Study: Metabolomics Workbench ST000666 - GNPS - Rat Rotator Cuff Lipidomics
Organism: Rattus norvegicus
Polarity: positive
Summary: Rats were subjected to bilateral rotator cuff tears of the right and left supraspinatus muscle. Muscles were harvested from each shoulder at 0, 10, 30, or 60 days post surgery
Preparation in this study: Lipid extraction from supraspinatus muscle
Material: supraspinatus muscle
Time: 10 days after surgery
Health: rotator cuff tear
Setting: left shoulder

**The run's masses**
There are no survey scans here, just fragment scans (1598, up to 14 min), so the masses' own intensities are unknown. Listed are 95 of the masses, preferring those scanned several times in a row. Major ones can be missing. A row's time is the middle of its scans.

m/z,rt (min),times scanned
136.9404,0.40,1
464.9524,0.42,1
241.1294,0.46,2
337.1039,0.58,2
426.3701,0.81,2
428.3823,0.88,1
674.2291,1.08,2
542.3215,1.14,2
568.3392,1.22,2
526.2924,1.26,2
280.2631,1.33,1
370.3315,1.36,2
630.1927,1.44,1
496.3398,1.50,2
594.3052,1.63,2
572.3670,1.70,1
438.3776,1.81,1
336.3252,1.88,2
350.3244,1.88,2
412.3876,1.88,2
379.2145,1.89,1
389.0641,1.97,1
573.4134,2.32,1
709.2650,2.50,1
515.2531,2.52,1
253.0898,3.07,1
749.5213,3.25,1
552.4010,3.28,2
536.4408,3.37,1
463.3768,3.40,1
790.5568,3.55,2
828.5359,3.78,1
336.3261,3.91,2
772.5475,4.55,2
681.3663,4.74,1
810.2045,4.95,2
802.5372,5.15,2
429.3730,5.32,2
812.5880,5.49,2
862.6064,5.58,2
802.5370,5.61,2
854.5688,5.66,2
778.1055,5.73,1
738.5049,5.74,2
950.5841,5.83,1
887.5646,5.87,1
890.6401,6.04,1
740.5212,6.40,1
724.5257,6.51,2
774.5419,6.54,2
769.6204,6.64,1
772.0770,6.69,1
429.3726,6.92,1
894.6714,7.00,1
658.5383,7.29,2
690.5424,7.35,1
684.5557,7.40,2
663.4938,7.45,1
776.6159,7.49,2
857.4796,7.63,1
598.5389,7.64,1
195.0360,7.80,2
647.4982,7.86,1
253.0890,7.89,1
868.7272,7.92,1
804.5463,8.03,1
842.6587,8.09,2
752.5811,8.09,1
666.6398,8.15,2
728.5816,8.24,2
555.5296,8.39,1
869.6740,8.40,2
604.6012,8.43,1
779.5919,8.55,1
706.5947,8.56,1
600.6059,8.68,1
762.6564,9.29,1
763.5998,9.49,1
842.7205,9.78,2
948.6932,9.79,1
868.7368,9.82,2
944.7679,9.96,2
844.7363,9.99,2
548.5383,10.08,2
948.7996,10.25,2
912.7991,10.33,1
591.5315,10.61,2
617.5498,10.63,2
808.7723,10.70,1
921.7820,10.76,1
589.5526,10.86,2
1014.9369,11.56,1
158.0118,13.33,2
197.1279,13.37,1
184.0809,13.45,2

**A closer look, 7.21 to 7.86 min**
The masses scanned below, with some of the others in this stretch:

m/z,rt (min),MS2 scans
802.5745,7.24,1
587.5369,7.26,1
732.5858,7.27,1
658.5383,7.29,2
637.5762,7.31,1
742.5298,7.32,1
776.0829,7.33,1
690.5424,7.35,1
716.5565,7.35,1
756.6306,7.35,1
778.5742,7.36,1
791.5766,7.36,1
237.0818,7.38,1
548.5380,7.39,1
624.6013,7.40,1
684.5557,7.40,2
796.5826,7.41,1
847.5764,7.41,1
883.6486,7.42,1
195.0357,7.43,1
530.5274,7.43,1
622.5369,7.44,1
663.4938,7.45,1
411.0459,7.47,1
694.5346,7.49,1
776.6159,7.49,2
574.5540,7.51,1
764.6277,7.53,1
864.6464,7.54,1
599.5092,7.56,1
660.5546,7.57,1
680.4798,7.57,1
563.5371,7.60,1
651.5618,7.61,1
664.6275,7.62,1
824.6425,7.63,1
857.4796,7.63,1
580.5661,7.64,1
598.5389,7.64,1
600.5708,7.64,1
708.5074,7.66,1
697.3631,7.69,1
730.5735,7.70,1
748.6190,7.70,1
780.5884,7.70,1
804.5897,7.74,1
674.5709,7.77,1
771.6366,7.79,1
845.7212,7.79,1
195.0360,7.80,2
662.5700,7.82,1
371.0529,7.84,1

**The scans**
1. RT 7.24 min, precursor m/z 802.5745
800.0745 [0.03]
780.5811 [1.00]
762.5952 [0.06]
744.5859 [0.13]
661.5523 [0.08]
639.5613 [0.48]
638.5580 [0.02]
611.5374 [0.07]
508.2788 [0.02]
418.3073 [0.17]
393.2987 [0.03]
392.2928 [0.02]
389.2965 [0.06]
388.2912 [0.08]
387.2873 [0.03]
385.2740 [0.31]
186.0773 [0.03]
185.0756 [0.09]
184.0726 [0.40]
The ion is C47H81NO7P+. Confidence 0.91. Likely class: Glycerophospholipids. This scan alone may not settle the call.
Fragment ions: 184.0726 = C5H15NO4P+ | 385.2740 = C25H37O3+ | 418.3073 = C22H45NO4P+ | 611.5374 = C41H71O3+ loss of C6H10NO4P | 744.5859 = C46H81O5P+•

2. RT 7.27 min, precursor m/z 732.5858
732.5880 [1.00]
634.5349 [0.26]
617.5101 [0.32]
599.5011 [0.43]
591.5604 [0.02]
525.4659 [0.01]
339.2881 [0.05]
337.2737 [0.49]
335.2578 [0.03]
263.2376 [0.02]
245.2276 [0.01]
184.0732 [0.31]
ether phosphatidylcholine; PC O-33:1; C41H82NO7P; [M+H]+. Only the total of carbons and double bonds is known.
Fragment ions: 184.0732 = C5H15NO4P+ | 263.2376 = C18H31O+ | 335.2578 = C21H35O3+ | 337.2737 = C21H37O3+ | 339.2881 = C21H39O3+ | 599.5011 = C39H67O4+ | 634.5349 = C39H73NO3P+ | 732.5880 = precursor

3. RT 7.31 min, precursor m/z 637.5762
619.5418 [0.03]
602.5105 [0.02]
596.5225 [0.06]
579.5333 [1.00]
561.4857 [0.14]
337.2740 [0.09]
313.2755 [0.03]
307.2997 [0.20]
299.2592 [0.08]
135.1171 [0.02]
Ion formula probably C40H77O5+. Confidence 0.71.
Fragment ions: 299.2592 = C18H35O3+ | 307.2997 = C21H39O+ | 337.2740 = C21H37O3+ | 579.5333 = C37H71O4+ loss of C3H6O

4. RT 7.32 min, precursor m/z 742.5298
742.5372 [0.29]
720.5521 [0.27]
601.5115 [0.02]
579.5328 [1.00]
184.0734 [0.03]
Ion formula probably C39H78NNaO8P+. Confidence 0.74. Likely class: Glycerophospholipids. This scan alone may not settle the call.

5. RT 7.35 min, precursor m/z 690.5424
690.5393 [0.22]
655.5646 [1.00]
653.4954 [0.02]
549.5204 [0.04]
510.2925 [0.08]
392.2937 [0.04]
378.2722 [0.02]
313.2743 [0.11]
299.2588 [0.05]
The ion is C38H77NO7P+. Much of the strong signal is not assigned to this ion.

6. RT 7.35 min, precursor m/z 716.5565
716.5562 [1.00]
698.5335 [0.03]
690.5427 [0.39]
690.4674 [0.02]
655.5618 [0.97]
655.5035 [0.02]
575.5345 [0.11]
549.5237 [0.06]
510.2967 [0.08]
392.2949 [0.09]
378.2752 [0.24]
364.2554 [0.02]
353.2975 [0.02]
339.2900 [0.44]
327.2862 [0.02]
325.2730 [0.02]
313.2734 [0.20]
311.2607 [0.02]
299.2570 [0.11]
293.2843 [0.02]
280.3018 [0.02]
The ion is C40H79NO7P+. Confidence 0.96. Likely class: Glycerophospholipids.
Fragment ions: 299.2570 = C18H35O3+ | 313.2734 = C19H37O3+ | 339.2900 = C21H39O3+ | 378.2752 = C19H41NO4P+ | 392.2949 = C27H38NO+ | 549.5237 = C36H69O3+ loss of C4H10NO4P | 690.5427 = C38H77NO7P+ loss of C2H2 | 716.5562 = precursor

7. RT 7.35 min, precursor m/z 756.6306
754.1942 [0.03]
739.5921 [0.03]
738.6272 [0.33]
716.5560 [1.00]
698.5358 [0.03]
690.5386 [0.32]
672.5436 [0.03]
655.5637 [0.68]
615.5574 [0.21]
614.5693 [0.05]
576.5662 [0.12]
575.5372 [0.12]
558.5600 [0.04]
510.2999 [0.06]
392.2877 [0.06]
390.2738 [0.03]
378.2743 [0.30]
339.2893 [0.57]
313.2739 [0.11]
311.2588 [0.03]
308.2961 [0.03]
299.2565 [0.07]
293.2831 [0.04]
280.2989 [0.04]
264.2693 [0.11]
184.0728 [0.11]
Ion formula probably C44H86NO8+. Confidence 0.76. Likely class: Sphingolipids.
Fragment ions: 264.2693 = C18H34N+ | 313.2739 = C19H37O3+ | 339.2893 = C21H39O3+ | 558.5600 = C38H72NO+ loss of C6H14O7 | 575.5372 = C38H71O3+ loss of C6H15NO5 | 576.5662 = C42H72+• | 614.5693 = C37H76NO5+ loss of C7H10O3 | 615.5574 = C37H75O6+ loss of C7H11NO2 | 655.5637 = C43H75O4+ | 738.6272 = C44H84NO7+ loss of H2O

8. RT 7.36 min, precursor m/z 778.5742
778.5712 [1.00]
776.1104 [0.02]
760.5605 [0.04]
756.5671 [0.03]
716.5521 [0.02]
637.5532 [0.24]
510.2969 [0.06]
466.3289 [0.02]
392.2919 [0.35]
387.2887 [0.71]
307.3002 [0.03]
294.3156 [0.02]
The ion is C45H81NO7P+. Confidence 1.00. Likely class: Glycerophospholipids.
Fragment ions: 387.2887 = C25H39O3+ | 392.2919 = C20H43NO4P+ | 510.2969 = C27H45NO6P+ | 760.5605 = C45H79NO6P+ loss of H2O | 778.5712 = precursor

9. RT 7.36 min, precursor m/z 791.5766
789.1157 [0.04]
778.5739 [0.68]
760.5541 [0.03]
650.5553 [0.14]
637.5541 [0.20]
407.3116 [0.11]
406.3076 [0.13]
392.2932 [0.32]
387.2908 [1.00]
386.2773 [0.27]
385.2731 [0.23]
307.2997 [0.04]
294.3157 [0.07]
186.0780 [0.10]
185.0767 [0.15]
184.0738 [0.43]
Ion formula probably C46H81NO7P+. The selected precursor is its M+1 isotope peak. Confidence 0.58.

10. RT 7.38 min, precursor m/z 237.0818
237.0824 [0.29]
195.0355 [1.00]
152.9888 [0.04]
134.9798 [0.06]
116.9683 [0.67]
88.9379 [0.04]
Likely inorganic or metal-containing ion. Confidence 0.93.

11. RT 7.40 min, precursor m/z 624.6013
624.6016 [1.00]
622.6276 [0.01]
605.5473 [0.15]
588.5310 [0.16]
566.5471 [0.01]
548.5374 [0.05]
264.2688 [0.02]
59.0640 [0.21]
Likely inorganic or metal-containing ion. Confidence 0.80.

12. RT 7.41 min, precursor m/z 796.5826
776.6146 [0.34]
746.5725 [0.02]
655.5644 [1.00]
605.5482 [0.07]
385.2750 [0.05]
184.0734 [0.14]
The ion is C45H83NO8P+. Confidence 0.99. Likely class: Glycerophospholipids.
Fragment ions: 184.0734 = C5H15NO4P+ | 385.2750 = C25H37O3+ | 605.5482 = C39H73O4+ loss of C6H10NO4P | 655.5644 = C43H75O4+ loss of C2H8NO4P

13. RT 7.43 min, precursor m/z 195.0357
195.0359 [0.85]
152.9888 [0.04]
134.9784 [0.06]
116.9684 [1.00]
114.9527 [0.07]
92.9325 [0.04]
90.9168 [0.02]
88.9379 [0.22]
Likely inorganic or metal-containing ion. Confidence 0.80.

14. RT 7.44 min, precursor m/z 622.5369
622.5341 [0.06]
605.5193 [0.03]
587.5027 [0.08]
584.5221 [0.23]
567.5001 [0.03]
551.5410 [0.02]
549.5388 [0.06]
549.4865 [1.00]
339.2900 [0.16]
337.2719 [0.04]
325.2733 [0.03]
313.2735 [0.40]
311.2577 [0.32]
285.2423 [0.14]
The ion is C38H72NO5+. Confidence 0.95. Likely class: Glycerolipids.
Fragment ions: 285.2423 = C17H33O3+ | 311.2577 = C19H35O3+ | 313.2735 = C19H37O3+ | 339.2900 = C21H39O3+ | 549.4865 = C35H65O4+ loss of C3H7NO | 584.5221 = C35H70NO5+ loss of C3H2 | 587.5027 = C38H67O4+ loss of H2O + NH3 | 622.5341 = precursor

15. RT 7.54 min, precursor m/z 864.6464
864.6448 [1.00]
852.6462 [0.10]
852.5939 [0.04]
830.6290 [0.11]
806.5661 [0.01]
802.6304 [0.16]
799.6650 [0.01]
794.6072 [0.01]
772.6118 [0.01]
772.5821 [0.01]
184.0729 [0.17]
PC 42:5, C50H90NO8P, [M+H]+; phosphatidylcholine by its class-specific fragments.
Fragment ions: 184.0729 = C5H15NO4P+ | 794.6072 = C46H85NO7P+ loss of C4H6O | 806.5661 = C46H81NO8P+ loss of C4H10 | 864.6448 = precursor

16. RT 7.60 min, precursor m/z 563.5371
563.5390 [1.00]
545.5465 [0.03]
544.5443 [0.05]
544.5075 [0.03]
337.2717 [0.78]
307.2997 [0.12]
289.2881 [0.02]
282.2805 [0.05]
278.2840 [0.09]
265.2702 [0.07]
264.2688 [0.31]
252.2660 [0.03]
Ion formula probably C37H71O3+. This ion alone may not settle the call.

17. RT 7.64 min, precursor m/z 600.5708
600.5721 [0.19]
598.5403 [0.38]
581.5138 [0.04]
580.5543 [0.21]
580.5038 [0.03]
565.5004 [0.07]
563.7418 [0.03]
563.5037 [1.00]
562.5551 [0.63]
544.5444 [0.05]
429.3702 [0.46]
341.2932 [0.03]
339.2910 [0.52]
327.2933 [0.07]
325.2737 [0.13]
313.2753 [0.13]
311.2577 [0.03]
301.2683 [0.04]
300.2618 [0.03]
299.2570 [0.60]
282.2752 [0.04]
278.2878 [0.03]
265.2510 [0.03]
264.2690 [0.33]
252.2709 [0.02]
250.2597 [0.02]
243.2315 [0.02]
[M+H-H2O]+ of Cer 18:1;O2/22:2, C40H75NO3 (rule-based lipid annotation). Double-bond positions are not determined.
Fragment ions: 264.2690 = C18H34N+ | 313.2753 = C22H35N+• | 544.5444 = C37H70NO+ loss of C3H4O | 562.5551 = C37H72NO2+ loss of C3H2 | 600.5721 = precursor

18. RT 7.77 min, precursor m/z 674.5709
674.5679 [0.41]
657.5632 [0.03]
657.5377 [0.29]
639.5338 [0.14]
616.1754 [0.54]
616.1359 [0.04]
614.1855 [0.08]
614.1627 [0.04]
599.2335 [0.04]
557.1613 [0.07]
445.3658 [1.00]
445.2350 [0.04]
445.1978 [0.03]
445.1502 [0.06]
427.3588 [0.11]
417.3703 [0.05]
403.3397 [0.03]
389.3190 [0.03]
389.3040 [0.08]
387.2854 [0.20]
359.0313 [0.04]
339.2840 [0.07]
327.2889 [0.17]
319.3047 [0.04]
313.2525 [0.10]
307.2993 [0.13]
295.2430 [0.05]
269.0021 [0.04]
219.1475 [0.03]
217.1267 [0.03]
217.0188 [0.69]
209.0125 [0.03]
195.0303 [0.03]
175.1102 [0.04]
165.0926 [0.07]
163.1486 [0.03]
C42H76NO5+; most likely C42H72O5 as [M+NH4]+. No structure assigned.

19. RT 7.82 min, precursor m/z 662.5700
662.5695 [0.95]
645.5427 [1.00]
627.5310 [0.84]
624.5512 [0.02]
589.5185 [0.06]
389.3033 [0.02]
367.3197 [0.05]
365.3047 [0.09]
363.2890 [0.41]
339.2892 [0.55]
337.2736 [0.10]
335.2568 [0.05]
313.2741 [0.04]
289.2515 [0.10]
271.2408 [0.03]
Lipid: DG 18:1_20:3 (C41H72O5, [M+NH4]+).
Fragment ions: 289.2515 = C20H33O+ | 313.2741 = C19H37O3+ | 335.2568 = C21H35O3+ | 337.2736 = C21H37O3+ | 339.2892 = C21H39O3+ | 363.2890 = C23H39O3+ | 365.3047 = C23H41O3+ | 367.3197 = C23H43O3+ | 589.5185 = C38H69O4+ loss of C3H7NO | 645.5427 = C41H73O5+ loss of NH3 | 662.5695 = precursor

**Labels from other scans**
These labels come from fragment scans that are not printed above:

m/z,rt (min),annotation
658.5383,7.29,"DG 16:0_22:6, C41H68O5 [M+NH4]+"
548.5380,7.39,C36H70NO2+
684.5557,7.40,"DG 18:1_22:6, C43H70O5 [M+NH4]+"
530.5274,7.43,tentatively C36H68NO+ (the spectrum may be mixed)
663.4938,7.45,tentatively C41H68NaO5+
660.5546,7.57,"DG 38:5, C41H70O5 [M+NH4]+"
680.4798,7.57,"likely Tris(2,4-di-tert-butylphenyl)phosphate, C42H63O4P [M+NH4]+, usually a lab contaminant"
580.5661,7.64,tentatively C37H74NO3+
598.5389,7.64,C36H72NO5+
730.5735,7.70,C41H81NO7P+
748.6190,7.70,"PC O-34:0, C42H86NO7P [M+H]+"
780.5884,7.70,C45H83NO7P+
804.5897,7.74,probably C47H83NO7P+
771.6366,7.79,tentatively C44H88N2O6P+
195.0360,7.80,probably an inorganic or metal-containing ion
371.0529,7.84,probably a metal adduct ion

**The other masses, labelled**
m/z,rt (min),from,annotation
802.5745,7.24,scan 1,probably C47H81NO7P+
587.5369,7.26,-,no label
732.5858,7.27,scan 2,"PC O-33:1, C41H82NO7P [M+H]+"
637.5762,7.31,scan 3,tentatively C40H77O5+
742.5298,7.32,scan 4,tentatively C39H78NNaO8P+
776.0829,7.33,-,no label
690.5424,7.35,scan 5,probably C38H77NO7P+ (the spectrum may be mixed)
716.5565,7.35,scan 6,C40H79NO7P+
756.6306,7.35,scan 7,tentatively C44H86NO8+
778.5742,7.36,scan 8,C45H81NO7P+
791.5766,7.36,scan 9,perhaps an isotope peak of C46H81NO7P+
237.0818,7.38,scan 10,probably an inorganic or metal-containing ion
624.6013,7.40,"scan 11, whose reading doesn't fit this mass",no label
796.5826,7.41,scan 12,C45H83NO8P+
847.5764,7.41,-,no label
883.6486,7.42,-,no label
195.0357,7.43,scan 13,probably an inorganic or metal-containing ion
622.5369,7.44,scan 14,C38H72NO5+
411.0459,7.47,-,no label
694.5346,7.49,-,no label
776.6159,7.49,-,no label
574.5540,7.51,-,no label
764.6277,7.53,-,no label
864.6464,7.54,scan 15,"PC 42:5, C50H90NO8P [M+H]+"
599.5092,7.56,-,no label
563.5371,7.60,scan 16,tentatively C37H71O3+
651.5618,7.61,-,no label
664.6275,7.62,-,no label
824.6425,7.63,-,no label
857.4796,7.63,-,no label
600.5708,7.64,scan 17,"Cer 18:1;O2/22:2, C40H75NO3 [M+H-H2O]+"
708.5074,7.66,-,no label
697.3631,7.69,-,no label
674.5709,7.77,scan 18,probably C42H72O5 [M+NH4]+
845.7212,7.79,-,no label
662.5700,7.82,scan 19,"DG 18:1_20:3, C41H72O5 [M+NH4]+"